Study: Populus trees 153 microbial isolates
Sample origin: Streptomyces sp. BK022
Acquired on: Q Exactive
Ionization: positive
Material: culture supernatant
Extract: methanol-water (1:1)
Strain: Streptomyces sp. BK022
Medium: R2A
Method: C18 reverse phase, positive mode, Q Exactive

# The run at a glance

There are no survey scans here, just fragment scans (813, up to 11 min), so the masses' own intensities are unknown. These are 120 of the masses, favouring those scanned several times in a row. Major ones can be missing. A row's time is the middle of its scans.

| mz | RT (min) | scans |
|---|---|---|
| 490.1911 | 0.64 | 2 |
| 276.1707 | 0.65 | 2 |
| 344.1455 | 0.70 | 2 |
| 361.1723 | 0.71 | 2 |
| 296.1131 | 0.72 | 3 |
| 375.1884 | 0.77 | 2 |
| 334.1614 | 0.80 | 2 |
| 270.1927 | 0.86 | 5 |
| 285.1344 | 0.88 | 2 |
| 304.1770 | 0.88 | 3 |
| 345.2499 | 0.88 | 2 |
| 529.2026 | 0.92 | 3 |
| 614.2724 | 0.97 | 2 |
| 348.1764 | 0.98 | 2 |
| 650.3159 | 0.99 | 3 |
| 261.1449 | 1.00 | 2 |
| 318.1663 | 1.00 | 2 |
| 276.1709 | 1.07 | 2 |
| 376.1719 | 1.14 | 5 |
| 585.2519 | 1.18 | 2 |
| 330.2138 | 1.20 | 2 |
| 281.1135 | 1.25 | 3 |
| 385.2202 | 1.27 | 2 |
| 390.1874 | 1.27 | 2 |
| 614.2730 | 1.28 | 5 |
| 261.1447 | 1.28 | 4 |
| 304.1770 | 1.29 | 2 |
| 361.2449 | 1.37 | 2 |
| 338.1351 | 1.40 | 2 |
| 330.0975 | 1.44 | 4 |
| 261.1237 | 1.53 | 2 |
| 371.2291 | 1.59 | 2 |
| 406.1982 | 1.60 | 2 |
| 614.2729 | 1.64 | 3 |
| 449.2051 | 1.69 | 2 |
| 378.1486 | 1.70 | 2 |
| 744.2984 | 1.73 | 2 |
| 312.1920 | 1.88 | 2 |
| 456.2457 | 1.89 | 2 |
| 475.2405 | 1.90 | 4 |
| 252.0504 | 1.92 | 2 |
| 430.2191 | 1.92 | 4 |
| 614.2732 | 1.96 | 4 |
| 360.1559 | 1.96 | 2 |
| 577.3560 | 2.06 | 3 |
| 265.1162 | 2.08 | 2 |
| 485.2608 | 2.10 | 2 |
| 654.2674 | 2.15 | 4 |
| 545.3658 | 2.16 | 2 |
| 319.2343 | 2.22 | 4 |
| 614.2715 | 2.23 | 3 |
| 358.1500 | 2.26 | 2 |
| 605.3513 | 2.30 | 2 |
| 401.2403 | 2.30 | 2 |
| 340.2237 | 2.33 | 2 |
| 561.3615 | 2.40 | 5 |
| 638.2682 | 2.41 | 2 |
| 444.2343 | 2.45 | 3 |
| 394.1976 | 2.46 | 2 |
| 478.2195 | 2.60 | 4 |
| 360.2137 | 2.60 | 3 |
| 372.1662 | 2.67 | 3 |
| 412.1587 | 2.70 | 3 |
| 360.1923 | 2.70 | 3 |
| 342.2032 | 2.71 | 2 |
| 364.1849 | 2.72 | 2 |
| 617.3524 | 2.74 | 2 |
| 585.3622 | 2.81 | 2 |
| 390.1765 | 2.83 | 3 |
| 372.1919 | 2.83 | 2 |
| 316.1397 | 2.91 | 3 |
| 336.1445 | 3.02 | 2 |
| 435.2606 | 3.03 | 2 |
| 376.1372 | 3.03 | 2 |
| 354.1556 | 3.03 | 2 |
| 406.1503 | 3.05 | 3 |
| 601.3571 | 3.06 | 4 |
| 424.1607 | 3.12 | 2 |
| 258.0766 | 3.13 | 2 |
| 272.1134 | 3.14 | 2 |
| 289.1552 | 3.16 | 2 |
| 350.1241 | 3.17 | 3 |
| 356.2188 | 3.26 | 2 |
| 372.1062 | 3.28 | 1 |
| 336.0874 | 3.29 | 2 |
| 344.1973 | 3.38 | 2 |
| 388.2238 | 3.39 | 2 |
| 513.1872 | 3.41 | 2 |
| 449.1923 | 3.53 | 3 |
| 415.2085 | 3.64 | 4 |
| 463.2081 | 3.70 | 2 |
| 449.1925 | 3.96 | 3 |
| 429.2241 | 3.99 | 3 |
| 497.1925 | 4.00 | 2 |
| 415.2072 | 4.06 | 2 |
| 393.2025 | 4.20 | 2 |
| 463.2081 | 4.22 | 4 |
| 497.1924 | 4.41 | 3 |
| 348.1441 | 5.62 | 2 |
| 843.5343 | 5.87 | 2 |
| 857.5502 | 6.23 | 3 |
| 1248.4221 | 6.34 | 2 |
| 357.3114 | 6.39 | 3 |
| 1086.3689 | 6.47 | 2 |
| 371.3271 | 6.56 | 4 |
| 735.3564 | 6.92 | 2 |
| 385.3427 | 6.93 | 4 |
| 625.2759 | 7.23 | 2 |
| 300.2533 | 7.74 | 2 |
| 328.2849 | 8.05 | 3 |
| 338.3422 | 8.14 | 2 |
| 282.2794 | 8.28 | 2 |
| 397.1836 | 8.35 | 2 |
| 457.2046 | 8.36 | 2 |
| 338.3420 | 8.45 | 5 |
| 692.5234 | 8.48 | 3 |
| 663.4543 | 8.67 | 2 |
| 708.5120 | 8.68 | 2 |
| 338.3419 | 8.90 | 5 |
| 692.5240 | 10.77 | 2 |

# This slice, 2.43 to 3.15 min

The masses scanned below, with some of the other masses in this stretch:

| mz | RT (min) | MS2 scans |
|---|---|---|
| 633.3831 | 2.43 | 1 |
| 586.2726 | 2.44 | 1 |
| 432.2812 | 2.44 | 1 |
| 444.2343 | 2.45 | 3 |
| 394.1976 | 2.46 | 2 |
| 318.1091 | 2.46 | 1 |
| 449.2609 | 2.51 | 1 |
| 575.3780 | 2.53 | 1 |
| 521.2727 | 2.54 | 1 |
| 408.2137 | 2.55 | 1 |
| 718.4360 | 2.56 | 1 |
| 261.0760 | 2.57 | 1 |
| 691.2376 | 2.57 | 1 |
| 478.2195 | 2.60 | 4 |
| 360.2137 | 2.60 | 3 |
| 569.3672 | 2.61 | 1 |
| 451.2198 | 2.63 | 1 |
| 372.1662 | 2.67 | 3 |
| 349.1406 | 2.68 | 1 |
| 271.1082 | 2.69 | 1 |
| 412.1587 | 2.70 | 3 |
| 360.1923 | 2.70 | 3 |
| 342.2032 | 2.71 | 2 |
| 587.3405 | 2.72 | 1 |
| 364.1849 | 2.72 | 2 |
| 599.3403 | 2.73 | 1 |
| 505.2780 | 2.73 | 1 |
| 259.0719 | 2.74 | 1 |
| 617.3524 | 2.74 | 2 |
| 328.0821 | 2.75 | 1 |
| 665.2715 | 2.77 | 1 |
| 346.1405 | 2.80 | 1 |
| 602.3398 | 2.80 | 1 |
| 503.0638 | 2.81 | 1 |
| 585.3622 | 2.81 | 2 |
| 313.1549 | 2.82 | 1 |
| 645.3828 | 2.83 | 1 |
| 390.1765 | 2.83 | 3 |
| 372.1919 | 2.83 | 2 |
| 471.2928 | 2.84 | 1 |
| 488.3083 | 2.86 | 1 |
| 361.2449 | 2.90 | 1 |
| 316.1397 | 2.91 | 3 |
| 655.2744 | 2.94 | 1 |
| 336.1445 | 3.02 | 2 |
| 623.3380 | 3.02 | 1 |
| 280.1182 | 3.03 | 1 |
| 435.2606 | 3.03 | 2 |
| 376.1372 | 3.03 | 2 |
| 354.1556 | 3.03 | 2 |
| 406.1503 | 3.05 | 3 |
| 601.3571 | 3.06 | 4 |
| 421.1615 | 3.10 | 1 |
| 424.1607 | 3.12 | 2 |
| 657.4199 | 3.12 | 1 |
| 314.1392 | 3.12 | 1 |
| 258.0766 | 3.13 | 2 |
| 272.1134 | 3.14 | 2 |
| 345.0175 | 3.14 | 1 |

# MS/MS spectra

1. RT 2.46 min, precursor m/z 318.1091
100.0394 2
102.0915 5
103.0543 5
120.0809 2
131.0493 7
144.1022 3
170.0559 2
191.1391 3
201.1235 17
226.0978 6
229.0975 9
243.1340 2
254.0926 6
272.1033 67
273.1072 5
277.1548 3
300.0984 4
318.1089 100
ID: Ion formula probably C15H16N3O5+.
Assigned peaks: 318.1089 = C15H16N3O5+ precursor; 300.0984 = C15H14N3O4+ (H2O lost); 272.1033 = C14H14N3O3+ (CH2O2 lost); 254.0926 = C14H12N3O2+ (CH2O2 + H2O lost); 229.0975 = C13H13N2O2+ (C2H3NO3 lost); 226.0978 = C13H12N3O+ (C2H4O4 lost); 131.0493 = C9H7O+ (C6H9N3O4 lost); 103.0543 = C8H7+

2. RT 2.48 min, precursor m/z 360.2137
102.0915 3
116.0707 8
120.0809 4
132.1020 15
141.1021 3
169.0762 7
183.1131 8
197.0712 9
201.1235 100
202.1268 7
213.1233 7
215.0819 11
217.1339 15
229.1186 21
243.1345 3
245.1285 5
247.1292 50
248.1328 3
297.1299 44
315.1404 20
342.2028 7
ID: Tentatively Leu-Asp-Ile, CCC(C)C(NC(=O)C(CC(=O)O)NC(=O)C(N)CC(C)C)C(=O)O or a related isomer (C16H29N3O6, [M+H]+).
Assigned peaks: 342.2028 = C16H28N3O5+ (H2O lost); 247.1292 = C10H19N2O5+ (C6H11NO lost); 245.1285 = C14H17N2O2+; 229.1186 = C10H17N2O4+ (C6H13NO2 lost); 217.1339 = C13H17N2O+; 213.1233 = C10H17N2O3+ (C6H13NO3 lost); 201.1235 = C9H17N2O3+ (C7H13NO3 lost); 197.0712 = C12H9N2O+; 183.1131 = C9H15N2O2+ (C7H15NO4 lost); 169.0762 = C11H9N2+; 132.1020 = C6H14NO2+; 120.0809 = C8H10N+; 116.0707 = C5H10NO2+

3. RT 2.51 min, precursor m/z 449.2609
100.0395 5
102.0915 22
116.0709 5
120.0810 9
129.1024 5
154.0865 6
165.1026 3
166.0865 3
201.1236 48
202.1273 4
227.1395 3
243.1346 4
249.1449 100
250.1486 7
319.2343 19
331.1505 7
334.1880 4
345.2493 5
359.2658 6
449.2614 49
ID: C19H37N4O8+; most likely C19H36N4O8 as [M+H]+. No structure assigned.
Assigned peaks: 449.2614 = C19H37N4O8+ precursor; 359.2658 = C17H35N4O4+ (C2H2O4 lost); 345.2493 = C16H33N4O4+ (C3H4O4 lost); 331.1505 = C14H23N2O7+ (C5H14N2O lost); 319.2343 = C14H31N4O4+ (C5H6O4 lost); 249.1449 = C10H21N2O5+; 201.1236 = C9H17N2O3+; 154.0865 = C8H12NO2+; 129.1024 = C6H13N2O+; 120.0810 = C8H10N+; 116.0709 = C5H10NO2+; 102.0915 = C5H12NO+; 100.0395 = C4H6NO2+

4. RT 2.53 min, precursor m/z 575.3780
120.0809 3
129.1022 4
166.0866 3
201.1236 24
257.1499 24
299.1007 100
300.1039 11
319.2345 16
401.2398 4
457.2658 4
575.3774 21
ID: C26H51N6O8+; most likely C26H50N6O8 as [M+H]+. No structure assigned. A better scan would help confirm this.
Chance of each structure for C26H50N6O8 [M+H]+: CCC(=O)N(O)CCCCCNC(=O)CCC(=O)N(O)CCCCCNC(=O)CCC(=O)N(O)CCCCCN (35%); CC(=O)N(O)CCCCCCNC(=O)CCC(=O)N(O)CCCCCNC(=O)CCC(=O)N(O)CCCCCN (in silico) (3%); something else (62%)
Assigned peaks: 575.3774 = C26H51N6O8+ precursor; 319.2345 = C14H31N4O4+; 257.1499 = C12H21N2O4+; 201.1236 = C9H17N2O3+

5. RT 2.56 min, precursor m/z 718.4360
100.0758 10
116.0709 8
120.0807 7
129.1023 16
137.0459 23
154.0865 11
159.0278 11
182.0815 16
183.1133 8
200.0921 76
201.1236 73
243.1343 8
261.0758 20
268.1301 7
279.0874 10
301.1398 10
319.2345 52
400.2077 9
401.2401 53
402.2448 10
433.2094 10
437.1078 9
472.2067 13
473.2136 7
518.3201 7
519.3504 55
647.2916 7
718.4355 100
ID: C32H60N7O11+; most likely C32H59N7O11 as [M+H]+. No structure assigned.
Assigned peaks: 718.4355 = C32H60N7O11+ precursor; 519.3504 = C23H47N6O7+ (C9H13NO4 lost); 473.2136 = C21H33N2O10+; 472.2067 = C21H32N2O10+•; 401.2401 = C18H33N4O6+; 400.2077 = C18H30N3O7+; 319.2345 = C14H31N4O4+; 301.1398 = C13H21N2O6+; 261.0758 = C14H13O5+; 243.1343 = C11H19N2O4+; 201.1236 = C9H17N2O3+; 200.0921 = C9H14NO4+; 183.1133 = C9H15N2O2+; 182.0815 = C9H12NO3+; 159.0278 = C4H5N3O4+•; 154.0865 = C8H12NO2+; 137.0459 = C5H5N4O+; 129.1023 = C6H13N2O+; 120.0807 = C8H10N+; 116.0709 = C5H10NO2+; 100.0758 = C5H10NO+

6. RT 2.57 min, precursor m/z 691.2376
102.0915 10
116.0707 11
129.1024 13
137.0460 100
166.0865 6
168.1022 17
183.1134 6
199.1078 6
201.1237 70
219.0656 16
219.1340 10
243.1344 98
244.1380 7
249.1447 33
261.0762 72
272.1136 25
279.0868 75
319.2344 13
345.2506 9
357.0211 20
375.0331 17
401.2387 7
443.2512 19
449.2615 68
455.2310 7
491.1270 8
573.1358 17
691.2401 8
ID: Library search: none. Formula: undetermined. Small ions: 168.1022 C9H14NO2+, 166.0865 C9H12NO2+, 137.0460 C5H5N4O+, 129.1024 C6H13N2O+, 116.0707 C5H10NO2+, 102.0915 C5H12NO+.

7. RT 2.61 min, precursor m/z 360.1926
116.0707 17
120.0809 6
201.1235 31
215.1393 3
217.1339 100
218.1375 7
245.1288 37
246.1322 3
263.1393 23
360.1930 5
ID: [M+H]+ of C19H25N3O4; probably Pro-Phe-Pro, O=C(NC(Cc1ccccc1)C(=O)N1CCCC1C(=O)O)C1CCCN1 or a near isomer. Likely class: Polypeptides.
Assigned peaks: 360.1930 = C19H26N3O4+ precursor; 263.1393 = C14H19N2O3+ (C5H7NO lost); 245.1288 = C14H17N2O2+ (C5H9NO2 lost); 217.1339 = C13H17N2O+ (C6H9NO3 lost); 201.1235 = C9H17N2O3+ (C10H9NO lost); 120.0809 = C8H10N+; 116.0707 = C5H10NO2+

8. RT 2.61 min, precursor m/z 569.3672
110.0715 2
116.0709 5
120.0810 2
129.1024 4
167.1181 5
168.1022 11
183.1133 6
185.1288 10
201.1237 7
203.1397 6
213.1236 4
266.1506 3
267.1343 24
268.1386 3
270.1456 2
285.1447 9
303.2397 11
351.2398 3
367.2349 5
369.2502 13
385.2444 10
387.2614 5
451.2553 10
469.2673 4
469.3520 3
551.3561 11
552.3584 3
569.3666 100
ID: C27H49N6O7+; most likely C27H48N6O7 as [M+H]+. No structure assigned.
Assigned peaks: 569.3666 = C27H49N6O7+ precursor; 551.3561 = C27H47N6O6+ (H2O lost); 469.3520 = C25H47N3O5+•; 469.2673 = C22H37N4O7+ (C5H12N2 lost); 451.2553 = C22H35N4O6+ (C5H14N2O lost); 387.2614 = C18H35N4O5+ (C9H14N2O2 lost); 385.2444 = C18H33N4O5+ (C9H16N2O2 lost); 369.2502 = C18H33N4O4+; 367.2349 = C18H31N4O4+; 351.2398 = C18H31N4O3+; 303.2397 = C14H31N4O3+; 285.1447 = C13H21N2O5+; 270.1456 = C12H20N3O4+; 267.1343 = C13H19N2O4+; 266.1506 = C13H20N3O3+; 213.1236 = C10H17N2O3+; 203.1397 = C9H19N2O3+; 201.1237 = C9H17N2O3+; 185.1288 = C9H17N2O2+; 183.1133 = C9H15N2O2+; 168.1022 = C9H14NO2+; 167.1181 = C9H15N2O+; 129.1024 = C6H13N2O+; 120.0810 = C8H10N+; 116.0709 = C5H10NO2+; 110.0715 = C5H8N3+

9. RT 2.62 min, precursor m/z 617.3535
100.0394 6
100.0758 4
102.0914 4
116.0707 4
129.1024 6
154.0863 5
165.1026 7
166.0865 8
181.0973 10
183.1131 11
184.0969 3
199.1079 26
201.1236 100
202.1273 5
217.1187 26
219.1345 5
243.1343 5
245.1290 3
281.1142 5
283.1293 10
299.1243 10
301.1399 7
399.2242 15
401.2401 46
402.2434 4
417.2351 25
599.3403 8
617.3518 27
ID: Tentatively O=C1CCC(=O)N(O)CCCCCNC(=O)CCC(=O)N(O)CCCCCN(O)C(=O)CCC(=O)N(O)CCCCCN1 or a related isomer (C27H48N6O10, [M+H]+).
Assigned peaks: 617.3518 = C27H49N6O10+ precursor; 599.3403 = C27H47N6O9+ (H2O lost); 417.2351 = C18H33N4O7+; 401.2401 = C18H33N4O6+; 399.2242 = C18H31N4O6+; 301.1399 = C13H21N2O6+; 299.1243 = C13H19N2O6+; 283.1293 = C13H19N2O5+; 243.1343 = C11H19N2O4+; 219.1345 = C9H19N2O4+; 217.1187 = C9H17N2O4+; 201.1236 = C9H17N2O3+; 199.1079 = C9H15N2O3+; 183.1131 = C9H15N2O2+; 181.0973 = C9H13N2O2+; 166.0865 = C9H12NO2+; 165.1026 = C9H13N2O+; 154.0863 = C8H12NO2+; 129.1024 = C6H13N2O+; 102.0914 = C5H12NO+; 100.0758 = C5H10NO+; 100.0394 = C4H6NO2+

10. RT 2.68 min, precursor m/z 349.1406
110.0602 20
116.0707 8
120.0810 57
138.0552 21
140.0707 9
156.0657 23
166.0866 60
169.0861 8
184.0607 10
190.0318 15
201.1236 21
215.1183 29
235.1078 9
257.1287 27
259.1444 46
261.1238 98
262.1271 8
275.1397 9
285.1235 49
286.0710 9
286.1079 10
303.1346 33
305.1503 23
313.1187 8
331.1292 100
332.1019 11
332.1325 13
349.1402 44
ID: C17H21N2O6+; most likely C17H20N2O6 as [M+H]+. No structure assigned.
Assigned peaks: 349.1402 = C17H21N2O6+ precursor; 331.1292 = C17H19N2O5+ (H2O lost); 313.1187 = C17H17N2O4+ (2 H2O lost); 305.1503 = C16H21N2O4+ (CO2 lost); 303.1346 = C16H19N2O4+ (CH2O2 lost); 286.1079 = C16H16NO4+ (CH5NO2 lost); 286.0710 = C15H12NO5+; 285.1235 = C16H17N2O3+ (CH2O2 + H2O lost); 275.1397 = C15H19N2O3+ (C2H2O3 lost); 261.1238 = C14H17N2O3+ (C3H4O3 lost); 259.1444 = C15H19N2O2+ (C2H2O4 lost); 257.1287 = C15H17N2O2+ (C2H4O4 lost); 235.1078 = C12H15N2O3+ (C5H6O3 lost); 215.1183 = C13H15N2O+ (C4H6O5 lost); 201.1236 = C9H17N2O3+ (C8H4O3 lost); 184.0607 = C8H10NO4+ (C9H11NO2 lost); 169.0861 = C9H13O3+ (C8H8N2O3 lost); 166.0866 = C9H12NO2+ (C8H9NO4 lost); 156.0657 = C7H10NO3+ (C10H11NO3 lost); 140.0707 = C7H10NO2+; 138.0552 = C7H8NO2+; 120.0810 = C8H10N+; 116.0707 = C5H10NO2+; 110.0602 = C6H8NO+

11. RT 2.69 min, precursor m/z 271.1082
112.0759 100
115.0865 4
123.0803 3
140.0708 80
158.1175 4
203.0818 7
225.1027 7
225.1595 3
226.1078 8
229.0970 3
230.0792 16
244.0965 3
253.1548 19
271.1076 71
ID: Ion formula probably C15H15N2O3+.
Assigned peaks: 271.1076 = C15H15N2O3+ precursor; 225.1027 = C14H13N2O+ (CH2O2 lost); 203.0818 = C11H11N2O2+ (C4H4O lost); 140.0708 = C7H10NO2+ (C8H5NO lost); 112.0759 = C6H10NO+ (C9H5NO2 lost)

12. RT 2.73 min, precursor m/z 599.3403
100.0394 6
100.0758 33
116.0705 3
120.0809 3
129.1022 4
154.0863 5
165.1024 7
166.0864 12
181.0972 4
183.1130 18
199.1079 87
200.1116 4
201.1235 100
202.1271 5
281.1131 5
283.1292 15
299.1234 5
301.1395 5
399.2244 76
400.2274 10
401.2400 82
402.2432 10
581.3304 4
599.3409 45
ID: Elutes with scan 9, and together they fit one molecule, C27H48N6O10, as [M+H]+ there and [M+H-H2O]+ here. That would make the ion C27H47N6O9+.
Chance of each structure for C27H46N6O9 [M+H]+: O=C1CCC(=O)N(O)CCCCCNC(=O)CCC(=O)N(O)CCCCCNC(=O)CCC(=O)N(O)CCCC=CN1 (in silico) (13%); something else (87%)
Assigned peaks: 599.3409 = C27H47N6O9+ precursor; 401.2400 = C18H33N4O6+ (C9H14N2O3 lost); 399.2244 = C18H31N4O6+; 301.1395 = C13H21N2O6+; 299.1234 = C13H19N2O6+; 283.1292 = C13H19N2O5+; 281.1131 = C13H17N2O5+; 201.1235 = C9H17N2O3+; 199.1079 = C9H15N2O3+; 183.1130 = C9H15N2O2+; 166.0864 = C9H12NO2+; 165.1024 = C9H13N2O+; 154.0863 = C8H12NO2+; 100.0758 = C5H10NO+; 100.0394 = C4H6NO2+

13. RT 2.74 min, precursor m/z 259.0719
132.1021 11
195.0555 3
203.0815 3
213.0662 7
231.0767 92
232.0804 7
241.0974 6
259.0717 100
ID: C13H11N2O4+; most likely C13H10N2O4 as [M+H]+. No structure assigned.
Assigned peaks: 259.0717 = C13H11N2O4+ precursor; 231.0767 = C12H11N2O3+ (CO lost); 213.0662 = C12H9N2O2+ (CH2O2 lost)

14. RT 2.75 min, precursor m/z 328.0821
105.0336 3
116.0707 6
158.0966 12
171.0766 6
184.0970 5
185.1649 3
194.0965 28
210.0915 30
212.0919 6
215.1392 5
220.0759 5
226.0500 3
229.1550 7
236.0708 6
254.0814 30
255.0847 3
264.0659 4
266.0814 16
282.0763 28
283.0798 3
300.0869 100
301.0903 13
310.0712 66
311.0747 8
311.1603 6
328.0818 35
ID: C17H14NO6+; most likely C17H13NO6 as [M+H]+. No structure assigned.
Assigned peaks: 328.0818 = C17H14NO6+ precursor; 310.0712 = C17H12NO5+ (H2O lost); 300.0869 = C16H14NO5+ (CO lost); 282.0763 = C16H12NO4+ (CH2O2 lost); 266.0814 = C16H12NO3+ (CH2O3 lost); 254.0814 = C15H12NO3+ (C2H2O3 lost); 236.0708 = C15H10NO2+ (C2H4O4 lost); 220.0759 = C15H10NO+ (C2H4O5 lost); 210.0915 = C14H12NO+ (C3H2O5 lost); 194.0965 = C14H12N+ (C3H2O6 lost)

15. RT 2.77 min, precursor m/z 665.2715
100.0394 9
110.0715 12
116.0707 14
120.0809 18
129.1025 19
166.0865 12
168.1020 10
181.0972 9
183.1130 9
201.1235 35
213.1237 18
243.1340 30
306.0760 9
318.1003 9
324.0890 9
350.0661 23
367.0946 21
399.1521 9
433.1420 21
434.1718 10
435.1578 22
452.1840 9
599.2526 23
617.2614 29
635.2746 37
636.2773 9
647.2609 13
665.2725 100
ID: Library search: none. Formula: undetermined. Losses from the precursor: H2O to 647.2609. Small ions: 168.1020 C9H14NO2+, 166.0865 C9H12NO2+, 129.1025 C6H13N2O+, 120.0809 C8H10N+, 116.0707 C5H10NO2+, 110.0715 C5H8N3+, 100.0394 C4H6NO2+.

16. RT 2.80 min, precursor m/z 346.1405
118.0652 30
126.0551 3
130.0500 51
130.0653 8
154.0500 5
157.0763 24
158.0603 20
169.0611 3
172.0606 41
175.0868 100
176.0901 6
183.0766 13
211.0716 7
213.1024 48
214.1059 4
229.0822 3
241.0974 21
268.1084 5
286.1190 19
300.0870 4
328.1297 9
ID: C17H20N3O5+; most likely C17H19N3O5 as [M+H]+. No structure assigned. Likely class: Carboxylic acids and derivatives.
Assigned peaks: 328.1297 = C17H18N3O4+ (H2O lost); 300.0870 = C16H14NO5+ (CH6N2 lost); 286.1190 = C15H16N3O3+ (C2H4O2 lost); 268.1084 = C15H14N3O2+ (C2H6O3 lost); 241.0974 = C14H13N2O2+ (C3H7NO3 lost); 213.1024 = C13H13N2O+ (C4H7NO4 lost); 211.0716 = C9H11N2O4+ (C8H9NO lost); 183.0766 = C8H11N2O3+ (C9H9NO2 lost); 175.0868 = C10H11N2O+ (C7H9NO4 lost); 172.0606 = C7H10NO4+ (C10H10N2O lost); 158.0603 = C10H8NO+ (C7H12N2O4 lost); 157.0763 = C10H9N2+ (C7H11NO5 lost); 154.0500 = C7H8NO3+ (C10H12N2O2 lost); 130.0653 = C9H8N+; 130.0500 = C5H8NO3+; 118.0652 = C8H8N+

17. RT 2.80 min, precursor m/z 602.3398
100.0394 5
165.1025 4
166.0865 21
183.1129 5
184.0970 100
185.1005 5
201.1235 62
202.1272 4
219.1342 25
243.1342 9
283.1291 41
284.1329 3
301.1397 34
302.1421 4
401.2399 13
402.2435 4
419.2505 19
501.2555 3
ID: Tentatively O=C1CCC(=O)N(O)CCCCCNC(=O)CCC(=O)N(O)CCCCCOC(=O)CCC(=O)N(O)CCCCCN1 or a related isomer (C27H47N5O10, [M+H]+).
Chance of each structure for C27H47N5O10 [M+H]+: O=C1CCC(=O)N(O)CCCCCNC(=O)CCC(=O)N(O)CCCCCOC(=O)CCC(=O)N(O)CCCCCN1 (28%); something else (72%)
Assigned peaks: 419.2505 = C18H35N4O7+ (C9H13NO3 lost); 401.2399 = C18H33N4O6+; 301.1397 = C13H21N2O6+; 283.1291 = C13H19N2O5+; 243.1342 = C11H19N2O4+; 219.1342 = C9H19N2O4+; 201.1235 = C9H17N2O3+; 184.0970 = C9H14NO3+; 183.1129 = C9H15N2O2+; 166.0865 = C9H12NO2+; 100.0394 = C4H6NO2+

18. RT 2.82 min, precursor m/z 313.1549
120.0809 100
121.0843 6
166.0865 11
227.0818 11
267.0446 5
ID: [M+H]+ of C18H20N2O3: Phe-Phe, NC(Cc1ccccc1)C(=O)NC(Cc1ccccc1)C(=O)O, or an isomer much like it. Likely class: Carboxylic acids and derivatives.
Assigned peaks: 227.0818 = C13H11N2O2+ (C5H10O lost); 166.0865 = C9H12NO2+ (C9H9NO lost); 120.0809 = C8H10N+ (C10H11NO3 lost)

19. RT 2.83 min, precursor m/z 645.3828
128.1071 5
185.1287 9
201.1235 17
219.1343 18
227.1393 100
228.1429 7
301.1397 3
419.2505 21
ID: C29H53N6O10+; most likely C29H52N6O10 as [M+H]+. No structure assigned.
Chance of each structure for C29H52N6O10 [M+H]+: CC(=O)NCCCCCNC(=O)CCC(=O)N(O)CCCCCNC(=O)CCC(=O)N(O)CCCCCNC(=O)CCC(=O)O (in silico) (22%); CC(=O)N(O)CCCCCNC(=O)CCC(=O)N(O)CCCCCNC(=O)CCC(=O)N(O)CCCCCNC(=O)CCC=O (5%); something else (73%)
Assigned peaks: 419.2505 = C18H35N4O7+; 227.1393 = C11H19N2O3+; 219.1343 = C9H19N2O4+; 201.1235 = C9H17N2O3+; 185.1287 = C9H17N2O2+; 128.1071 = C7H14NO+

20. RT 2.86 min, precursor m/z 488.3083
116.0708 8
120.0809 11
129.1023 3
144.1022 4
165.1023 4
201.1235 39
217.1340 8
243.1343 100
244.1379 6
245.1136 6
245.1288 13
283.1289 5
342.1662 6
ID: Ion formula probably C22H42N5O7+.
Assigned peaks: 342.1662 = C15H24N3O6+ (C7H18N2O lost); 283.1289 = C13H19N2O5+; 245.1288 = C14H17N2O2+; 245.1136 = C10H17N2O5+; 243.1343 = C11H19N2O4+; 217.1340 = C13H17N2O+; 201.1235 = C9H17N2O3+; 144.1022 = C7H14NO2+; 120.0809 = C8H10N+; 116.0708 = C5H10NO2+

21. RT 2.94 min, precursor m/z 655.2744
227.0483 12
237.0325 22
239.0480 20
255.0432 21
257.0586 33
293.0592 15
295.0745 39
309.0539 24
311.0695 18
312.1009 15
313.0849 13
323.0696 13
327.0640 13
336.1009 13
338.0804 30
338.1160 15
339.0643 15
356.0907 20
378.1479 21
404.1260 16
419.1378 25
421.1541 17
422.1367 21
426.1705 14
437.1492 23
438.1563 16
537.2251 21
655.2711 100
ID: Ion formula probably C31H44KN4O9+. This ion alone may not settle the call.
Assigned peaks: 655.2711 = C31H44KN4O9+ precursor; 438.1563 = C24H24NO7+; 426.1705 = C25H27KN2O2+•; 422.1367 = C22H25KNO5+; 421.1541 = C22H26KN2O4+; 419.1378 = C22H24KN2O4+; 404.1260 = C22H23KNO4+; 378.1479 = C21H25KNO3+; 338.1160 = C18H21KNO3+; 323.0696 = C18H12KN4+; 311.0695 = C17H12KN4+; 309.0539 = C17H10KN4+

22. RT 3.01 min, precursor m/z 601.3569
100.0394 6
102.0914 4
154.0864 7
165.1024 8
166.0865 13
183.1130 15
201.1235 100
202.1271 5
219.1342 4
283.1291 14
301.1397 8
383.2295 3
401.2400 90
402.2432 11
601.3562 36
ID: [M+H]+ of deferrioxamine E (C27H48N6O9); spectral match. O=C1CCC(=O)N(O)CCCCCNC(=O)CCC(=O)N(O)CCCCCNC(=O)CCC(=O)N(O)CCCCCN1.
Assigned peaks: 601.3562 = C27H49N6O9+ precursor; 401.2400 = C18H33N4O6+; 383.2295 = C18H31N4O5+; 301.1397 = C13H21N2O6+; 283.1291 = C13H19N2O5+; 219.1342 = C9H19N2O4+; 201.1235 = C9H17N2O3+; 183.1130 = C9H15N2O2+; 166.0865 = C9H12NO2+; 165.1024 = C9H13N2O+; 154.0864 = C8H12NO2+; 102.0914 = C5H12NO+; 100.0394 = C4H6NO2+

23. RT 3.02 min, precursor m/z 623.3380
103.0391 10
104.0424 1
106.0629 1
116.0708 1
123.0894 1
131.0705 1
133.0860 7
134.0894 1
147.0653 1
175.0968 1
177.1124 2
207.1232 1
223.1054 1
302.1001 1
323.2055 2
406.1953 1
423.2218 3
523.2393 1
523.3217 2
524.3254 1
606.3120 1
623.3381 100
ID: Elutes with scan 22, and together they fit one molecule, C27H48N6O9, as [M+H]+ there and [M+Na]+ here. The ion is then C27H48N6NaO9+.
Chance of each structure for C27H48N6O9 [M+Na]+: deferrioxamine E, O=C1CCC(O)=NCCCCCN(O)C(=O)CCC(O)=NCCCCCN(O)C(=O)CCC(O)=NCCCCCN1O (24%); something else (76%)
Assigned peaks: 623.3381 = C27H48N6NaO9+ precursor; 606.3120 = C27H45N5NaO9+ (NH3 lost); 523.3217 = C23H44N6NaO6+ (C4H4O3 lost); 523.2393 = C22H36N4NaO9+ (C5H12N2 lost); 423.2218 = C18H32N4NaO6+; 406.1953 = C18H29N3NaO6+; 323.2055 = C14H28N4NaO3+; 302.1001 = C14H17NNaO5+; 223.1054 = C9H16N2NaO3+; 207.1232 = C9H19O5+; 177.1124 = C8H17O4+; 175.0968 = C8H15O4+; 147.0653 = C6H11O4+; 133.0860 = C6H13O3+; 131.0705 = C6H11O3+; 123.0894 = C5H12N2Na+; 116.0708 = C5H10NO2+; 106.0629 = C5H9NNa+; 103.0391 = C4H7O3+

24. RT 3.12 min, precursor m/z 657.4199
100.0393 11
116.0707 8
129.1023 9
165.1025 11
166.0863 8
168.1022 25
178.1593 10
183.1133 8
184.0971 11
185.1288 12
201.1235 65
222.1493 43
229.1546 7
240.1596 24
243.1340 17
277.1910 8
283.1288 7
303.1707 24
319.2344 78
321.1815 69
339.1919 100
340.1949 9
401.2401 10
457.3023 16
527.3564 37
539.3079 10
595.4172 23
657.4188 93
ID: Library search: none. Tentative formulas, best first: C31H57N6O9+, score 0.08. Small ions: 168.1022 C9H14NO2+, 165.1025 C9H13N2O+, 129.1023 C6H13N2O+, 116.0707 C5H10NO2+, 100.0393 C4H6NO2+.

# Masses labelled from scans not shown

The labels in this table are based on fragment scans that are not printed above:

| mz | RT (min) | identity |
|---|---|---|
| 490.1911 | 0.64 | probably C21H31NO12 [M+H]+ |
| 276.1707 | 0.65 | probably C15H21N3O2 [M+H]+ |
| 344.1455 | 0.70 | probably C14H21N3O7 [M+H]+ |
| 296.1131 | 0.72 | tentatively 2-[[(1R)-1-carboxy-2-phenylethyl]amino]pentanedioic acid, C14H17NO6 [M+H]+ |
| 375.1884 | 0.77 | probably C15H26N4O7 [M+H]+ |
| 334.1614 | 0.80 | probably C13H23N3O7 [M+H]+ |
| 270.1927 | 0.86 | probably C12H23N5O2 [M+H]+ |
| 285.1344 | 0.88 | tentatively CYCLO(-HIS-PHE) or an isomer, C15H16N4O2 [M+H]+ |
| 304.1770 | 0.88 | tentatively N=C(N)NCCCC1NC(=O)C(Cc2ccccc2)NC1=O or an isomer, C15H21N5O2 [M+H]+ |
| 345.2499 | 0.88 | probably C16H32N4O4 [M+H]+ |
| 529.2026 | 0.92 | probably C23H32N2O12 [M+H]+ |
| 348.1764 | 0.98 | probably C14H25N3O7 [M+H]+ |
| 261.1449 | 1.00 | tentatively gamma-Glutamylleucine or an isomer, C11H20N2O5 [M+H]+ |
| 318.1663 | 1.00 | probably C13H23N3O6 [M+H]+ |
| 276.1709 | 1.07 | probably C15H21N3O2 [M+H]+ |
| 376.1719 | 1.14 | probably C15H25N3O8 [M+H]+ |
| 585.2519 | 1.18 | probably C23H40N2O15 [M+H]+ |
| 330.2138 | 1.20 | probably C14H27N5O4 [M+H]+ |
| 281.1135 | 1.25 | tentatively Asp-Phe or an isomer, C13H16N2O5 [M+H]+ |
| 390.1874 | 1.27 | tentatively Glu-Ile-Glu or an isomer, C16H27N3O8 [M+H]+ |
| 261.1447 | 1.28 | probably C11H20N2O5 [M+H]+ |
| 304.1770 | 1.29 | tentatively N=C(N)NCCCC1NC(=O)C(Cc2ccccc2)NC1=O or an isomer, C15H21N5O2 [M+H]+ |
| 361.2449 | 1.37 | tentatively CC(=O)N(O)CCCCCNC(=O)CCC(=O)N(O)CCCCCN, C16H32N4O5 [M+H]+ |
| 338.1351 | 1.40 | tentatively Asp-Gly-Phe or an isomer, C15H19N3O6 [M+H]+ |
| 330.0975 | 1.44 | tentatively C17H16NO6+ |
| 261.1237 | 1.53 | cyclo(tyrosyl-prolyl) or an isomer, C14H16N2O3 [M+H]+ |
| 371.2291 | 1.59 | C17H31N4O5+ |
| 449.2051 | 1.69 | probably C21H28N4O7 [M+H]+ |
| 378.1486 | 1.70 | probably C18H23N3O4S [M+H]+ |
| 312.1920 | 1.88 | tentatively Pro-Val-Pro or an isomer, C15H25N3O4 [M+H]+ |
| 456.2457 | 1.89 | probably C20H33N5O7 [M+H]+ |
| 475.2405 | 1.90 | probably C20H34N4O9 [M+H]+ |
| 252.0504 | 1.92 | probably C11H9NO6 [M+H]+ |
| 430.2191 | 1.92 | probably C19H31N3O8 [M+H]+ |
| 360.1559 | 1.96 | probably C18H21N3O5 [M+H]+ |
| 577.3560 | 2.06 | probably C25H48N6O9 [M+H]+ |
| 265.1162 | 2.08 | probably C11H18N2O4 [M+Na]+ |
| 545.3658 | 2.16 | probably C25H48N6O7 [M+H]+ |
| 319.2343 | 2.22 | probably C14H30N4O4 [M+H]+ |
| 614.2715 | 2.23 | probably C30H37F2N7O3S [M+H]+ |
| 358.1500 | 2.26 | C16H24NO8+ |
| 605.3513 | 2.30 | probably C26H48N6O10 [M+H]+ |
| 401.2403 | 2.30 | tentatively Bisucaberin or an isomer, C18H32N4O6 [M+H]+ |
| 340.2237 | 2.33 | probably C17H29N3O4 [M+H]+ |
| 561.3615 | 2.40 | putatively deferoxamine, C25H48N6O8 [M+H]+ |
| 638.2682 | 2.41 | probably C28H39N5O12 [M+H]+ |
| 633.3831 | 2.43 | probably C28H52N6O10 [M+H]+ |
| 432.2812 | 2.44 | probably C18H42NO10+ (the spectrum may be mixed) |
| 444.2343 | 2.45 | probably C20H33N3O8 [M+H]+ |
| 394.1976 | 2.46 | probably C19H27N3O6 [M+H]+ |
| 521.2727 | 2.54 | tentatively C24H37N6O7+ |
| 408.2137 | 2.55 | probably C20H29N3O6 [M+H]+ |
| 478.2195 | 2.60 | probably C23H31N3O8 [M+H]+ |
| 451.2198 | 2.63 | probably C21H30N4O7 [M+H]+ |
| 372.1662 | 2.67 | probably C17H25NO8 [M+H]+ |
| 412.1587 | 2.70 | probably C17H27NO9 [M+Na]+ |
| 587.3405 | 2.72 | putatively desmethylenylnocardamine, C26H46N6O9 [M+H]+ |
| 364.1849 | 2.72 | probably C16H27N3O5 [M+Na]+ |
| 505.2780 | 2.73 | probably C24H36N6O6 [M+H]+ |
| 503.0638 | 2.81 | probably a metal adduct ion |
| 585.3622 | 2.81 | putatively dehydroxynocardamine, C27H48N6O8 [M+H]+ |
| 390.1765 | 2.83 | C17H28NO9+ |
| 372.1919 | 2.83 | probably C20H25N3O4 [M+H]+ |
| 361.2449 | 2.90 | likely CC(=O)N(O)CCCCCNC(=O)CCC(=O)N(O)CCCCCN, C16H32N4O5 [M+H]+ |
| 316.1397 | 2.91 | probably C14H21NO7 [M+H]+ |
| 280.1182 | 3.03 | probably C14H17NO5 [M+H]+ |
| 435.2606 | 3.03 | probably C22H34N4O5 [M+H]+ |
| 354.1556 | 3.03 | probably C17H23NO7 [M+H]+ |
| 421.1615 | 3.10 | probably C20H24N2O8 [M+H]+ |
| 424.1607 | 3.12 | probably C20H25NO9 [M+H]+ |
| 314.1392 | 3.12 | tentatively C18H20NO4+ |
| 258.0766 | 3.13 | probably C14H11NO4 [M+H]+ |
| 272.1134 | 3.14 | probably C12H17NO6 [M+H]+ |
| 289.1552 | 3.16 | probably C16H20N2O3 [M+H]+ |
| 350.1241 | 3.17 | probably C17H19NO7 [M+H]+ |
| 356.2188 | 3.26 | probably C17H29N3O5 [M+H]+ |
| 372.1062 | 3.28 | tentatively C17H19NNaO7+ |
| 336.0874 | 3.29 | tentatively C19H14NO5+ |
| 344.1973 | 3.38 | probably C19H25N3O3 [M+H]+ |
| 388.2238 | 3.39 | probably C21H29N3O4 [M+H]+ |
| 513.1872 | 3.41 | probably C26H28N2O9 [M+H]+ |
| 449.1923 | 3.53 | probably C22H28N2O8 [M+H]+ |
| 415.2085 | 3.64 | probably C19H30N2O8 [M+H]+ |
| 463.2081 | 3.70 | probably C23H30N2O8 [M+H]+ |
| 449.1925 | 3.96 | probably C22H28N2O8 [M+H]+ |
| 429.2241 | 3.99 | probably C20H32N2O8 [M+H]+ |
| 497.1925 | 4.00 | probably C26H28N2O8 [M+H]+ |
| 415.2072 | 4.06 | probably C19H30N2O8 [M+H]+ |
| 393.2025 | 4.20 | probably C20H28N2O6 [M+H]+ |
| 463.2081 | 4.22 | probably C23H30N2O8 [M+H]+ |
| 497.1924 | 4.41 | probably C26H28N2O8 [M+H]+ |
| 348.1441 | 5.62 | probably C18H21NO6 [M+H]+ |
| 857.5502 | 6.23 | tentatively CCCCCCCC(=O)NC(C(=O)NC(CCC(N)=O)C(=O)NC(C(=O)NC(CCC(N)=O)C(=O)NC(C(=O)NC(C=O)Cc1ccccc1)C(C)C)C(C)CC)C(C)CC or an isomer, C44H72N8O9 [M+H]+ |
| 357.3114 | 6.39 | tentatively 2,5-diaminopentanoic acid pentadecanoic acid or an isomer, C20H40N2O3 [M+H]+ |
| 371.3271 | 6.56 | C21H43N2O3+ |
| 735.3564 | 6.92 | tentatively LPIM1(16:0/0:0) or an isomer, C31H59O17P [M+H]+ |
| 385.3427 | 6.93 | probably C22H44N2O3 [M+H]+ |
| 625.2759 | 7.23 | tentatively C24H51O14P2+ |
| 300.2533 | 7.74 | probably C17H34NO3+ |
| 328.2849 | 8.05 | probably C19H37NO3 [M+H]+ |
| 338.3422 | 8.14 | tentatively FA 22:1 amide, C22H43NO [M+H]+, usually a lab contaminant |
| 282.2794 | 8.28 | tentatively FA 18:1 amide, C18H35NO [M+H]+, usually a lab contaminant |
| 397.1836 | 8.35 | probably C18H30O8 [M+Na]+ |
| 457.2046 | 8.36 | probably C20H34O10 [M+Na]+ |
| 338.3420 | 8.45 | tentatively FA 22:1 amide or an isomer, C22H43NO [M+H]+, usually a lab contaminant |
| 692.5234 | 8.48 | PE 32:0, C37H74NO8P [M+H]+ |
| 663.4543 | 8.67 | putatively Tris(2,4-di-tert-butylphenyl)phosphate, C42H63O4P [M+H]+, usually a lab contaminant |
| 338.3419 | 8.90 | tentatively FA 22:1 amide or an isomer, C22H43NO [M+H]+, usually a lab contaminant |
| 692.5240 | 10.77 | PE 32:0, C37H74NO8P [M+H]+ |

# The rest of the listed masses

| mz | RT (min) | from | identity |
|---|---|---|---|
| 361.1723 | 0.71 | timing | probably [M+NH4]+ of the molecule that gives 344.1455 (C14H21N3O7) |
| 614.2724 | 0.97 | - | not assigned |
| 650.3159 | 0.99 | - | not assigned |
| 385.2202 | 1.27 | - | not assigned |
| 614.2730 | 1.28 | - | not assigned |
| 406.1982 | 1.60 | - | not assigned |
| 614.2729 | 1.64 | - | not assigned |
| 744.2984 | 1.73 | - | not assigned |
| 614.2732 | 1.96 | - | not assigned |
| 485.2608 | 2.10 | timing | probably [2M+H]+ of the molecule that gives 265.1162 (C11H18N2O4) |
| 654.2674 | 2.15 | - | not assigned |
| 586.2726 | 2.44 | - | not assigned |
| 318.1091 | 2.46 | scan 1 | tentatively C15H16N3O5+ |
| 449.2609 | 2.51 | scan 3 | probably C19H36N4O8 [M+H]+ |
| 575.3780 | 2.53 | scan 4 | probably C26H50N6O8 [M+H]+ |
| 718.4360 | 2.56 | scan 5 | probably C32H59N7O11 [M+H]+ |
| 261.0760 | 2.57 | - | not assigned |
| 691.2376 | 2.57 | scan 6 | not assigned |
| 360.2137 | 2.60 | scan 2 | tentatively Leu-Asp-Ile or an isomer, C16H29N3O6 [M+H]+ |
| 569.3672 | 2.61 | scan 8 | probably C27H48N6O7 [M+H]+ |
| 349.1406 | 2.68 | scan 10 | probably C17H20N2O6 [M+H]+ |
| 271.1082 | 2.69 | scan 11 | tentatively C15H15N2O3+ |
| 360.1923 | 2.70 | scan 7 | likely Pro-Phe-Pro or an isomer, C19H25N3O4 [M+H]+ |
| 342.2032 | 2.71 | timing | probably [M+H]+ of the molecule that gives 364.1849 (C16H27N3O5) |
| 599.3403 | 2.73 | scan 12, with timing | probably [M+H-H2O]+ of the molecule that gives 617.3524 (C27H48N6O10) |
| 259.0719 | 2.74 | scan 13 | probably C13H10N2O4 [M+H]+ |
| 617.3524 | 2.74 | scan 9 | tentatively O=C1CCC(=O)N(O)CCCCCNC(=O)CCC(=O)N(O)CCCCCN(O)C(=O)CCC(=O)N(O)CCCCCN1 or an isomer, C27H48N6O10 [M+H]+ |
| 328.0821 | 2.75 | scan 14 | probably C17H13NO6 [M+H]+ |
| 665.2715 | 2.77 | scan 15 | not assigned |
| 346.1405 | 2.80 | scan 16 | probably C17H19N3O5 [M+H]+ |
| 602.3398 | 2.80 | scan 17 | tentatively O=C1CCC(=O)N(O)CCCCCNC(=O)CCC(=O)N(O)CCCCCOC(=O)CCC(=O)N(O)CCCCCN1 or an isomer, C27H47N5O10 [M+H]+ |
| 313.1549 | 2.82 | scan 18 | Phe-Phe or an isomer, C18H20N2O3 [M+H]+ |
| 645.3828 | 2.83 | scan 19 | probably C29H52N6O10 [M+H]+ |
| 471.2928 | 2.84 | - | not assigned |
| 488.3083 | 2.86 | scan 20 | tentatively C22H42N5O7+ |
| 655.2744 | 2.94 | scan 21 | tentatively C31H44KN4O9+ |
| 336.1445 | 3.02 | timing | probably [M+H-H2O]+ of the molecule that gives 354.1556 (C17H23NO7) |
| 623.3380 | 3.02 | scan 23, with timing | probably [M+Na]+ of the molecule that gives 601.3571 (putatively deferrioxamine E) |
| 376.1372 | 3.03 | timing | probably [M+Na]+ of the molecule that gives 354.1556 (C17H23NO7) |
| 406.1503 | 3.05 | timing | probably [M+H-H2O]+ of the molecule that gives 424.1607 (C20H25NO9) |
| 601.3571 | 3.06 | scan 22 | putatively deferrioxamine E, C27H48N6O9 [M+H]+ |
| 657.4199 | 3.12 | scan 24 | not assigned |
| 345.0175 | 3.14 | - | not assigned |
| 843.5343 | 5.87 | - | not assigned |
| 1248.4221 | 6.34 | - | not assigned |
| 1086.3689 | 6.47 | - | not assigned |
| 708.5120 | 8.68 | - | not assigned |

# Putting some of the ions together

- At 0.70 min, 2 masses probably come from one molecule, C14H21N3O7: 344.1455 [M+H]+ and 361.1723 [M+NH4]+.
- At 2.08 min, 2 masses probably come from one molecule, C11H18N2O4: 265.1162 [M+Na]+ and 485.2608 [2M+H]+.
- At 2.72 min, 2 masses probably come from one molecule, C16H27N3O5: 364.1849 [M+Na]+ and 342.2032 [M+H]+.
- At 2.74 min, 2 masses probably come from one molecule, tentatively O=C1CCC(=O)N(O)CCCCCNC(=O)CCC(=O)N(O)CCCCCN(O)C(=O)CCC(=O)N(O)CCCCCN1 or an isomer (C27H48N6O10): 617.3524 [M+H]+ and 599.3403 [M+H-H2O]+.
- At 3.03 min, 3 masses probably come from one molecule, C17H23NO7: 354.1556 [M+H]+, 376.1372 [M+Na]+ and 336.1445 [M+H-H2O]+.
- At 3.06 min, 2 masses probably come from one molecule, putatively deferrioxamine E (C27H48N6O9): 601.3571 [M+H]+ and 623.3380 [M+Na]+.
- At 3.12 min, 2 masses probably come from one molecule, C20H25NO9: 424.1607 [M+H]+ and 406.1503 [M+H-H2O]+.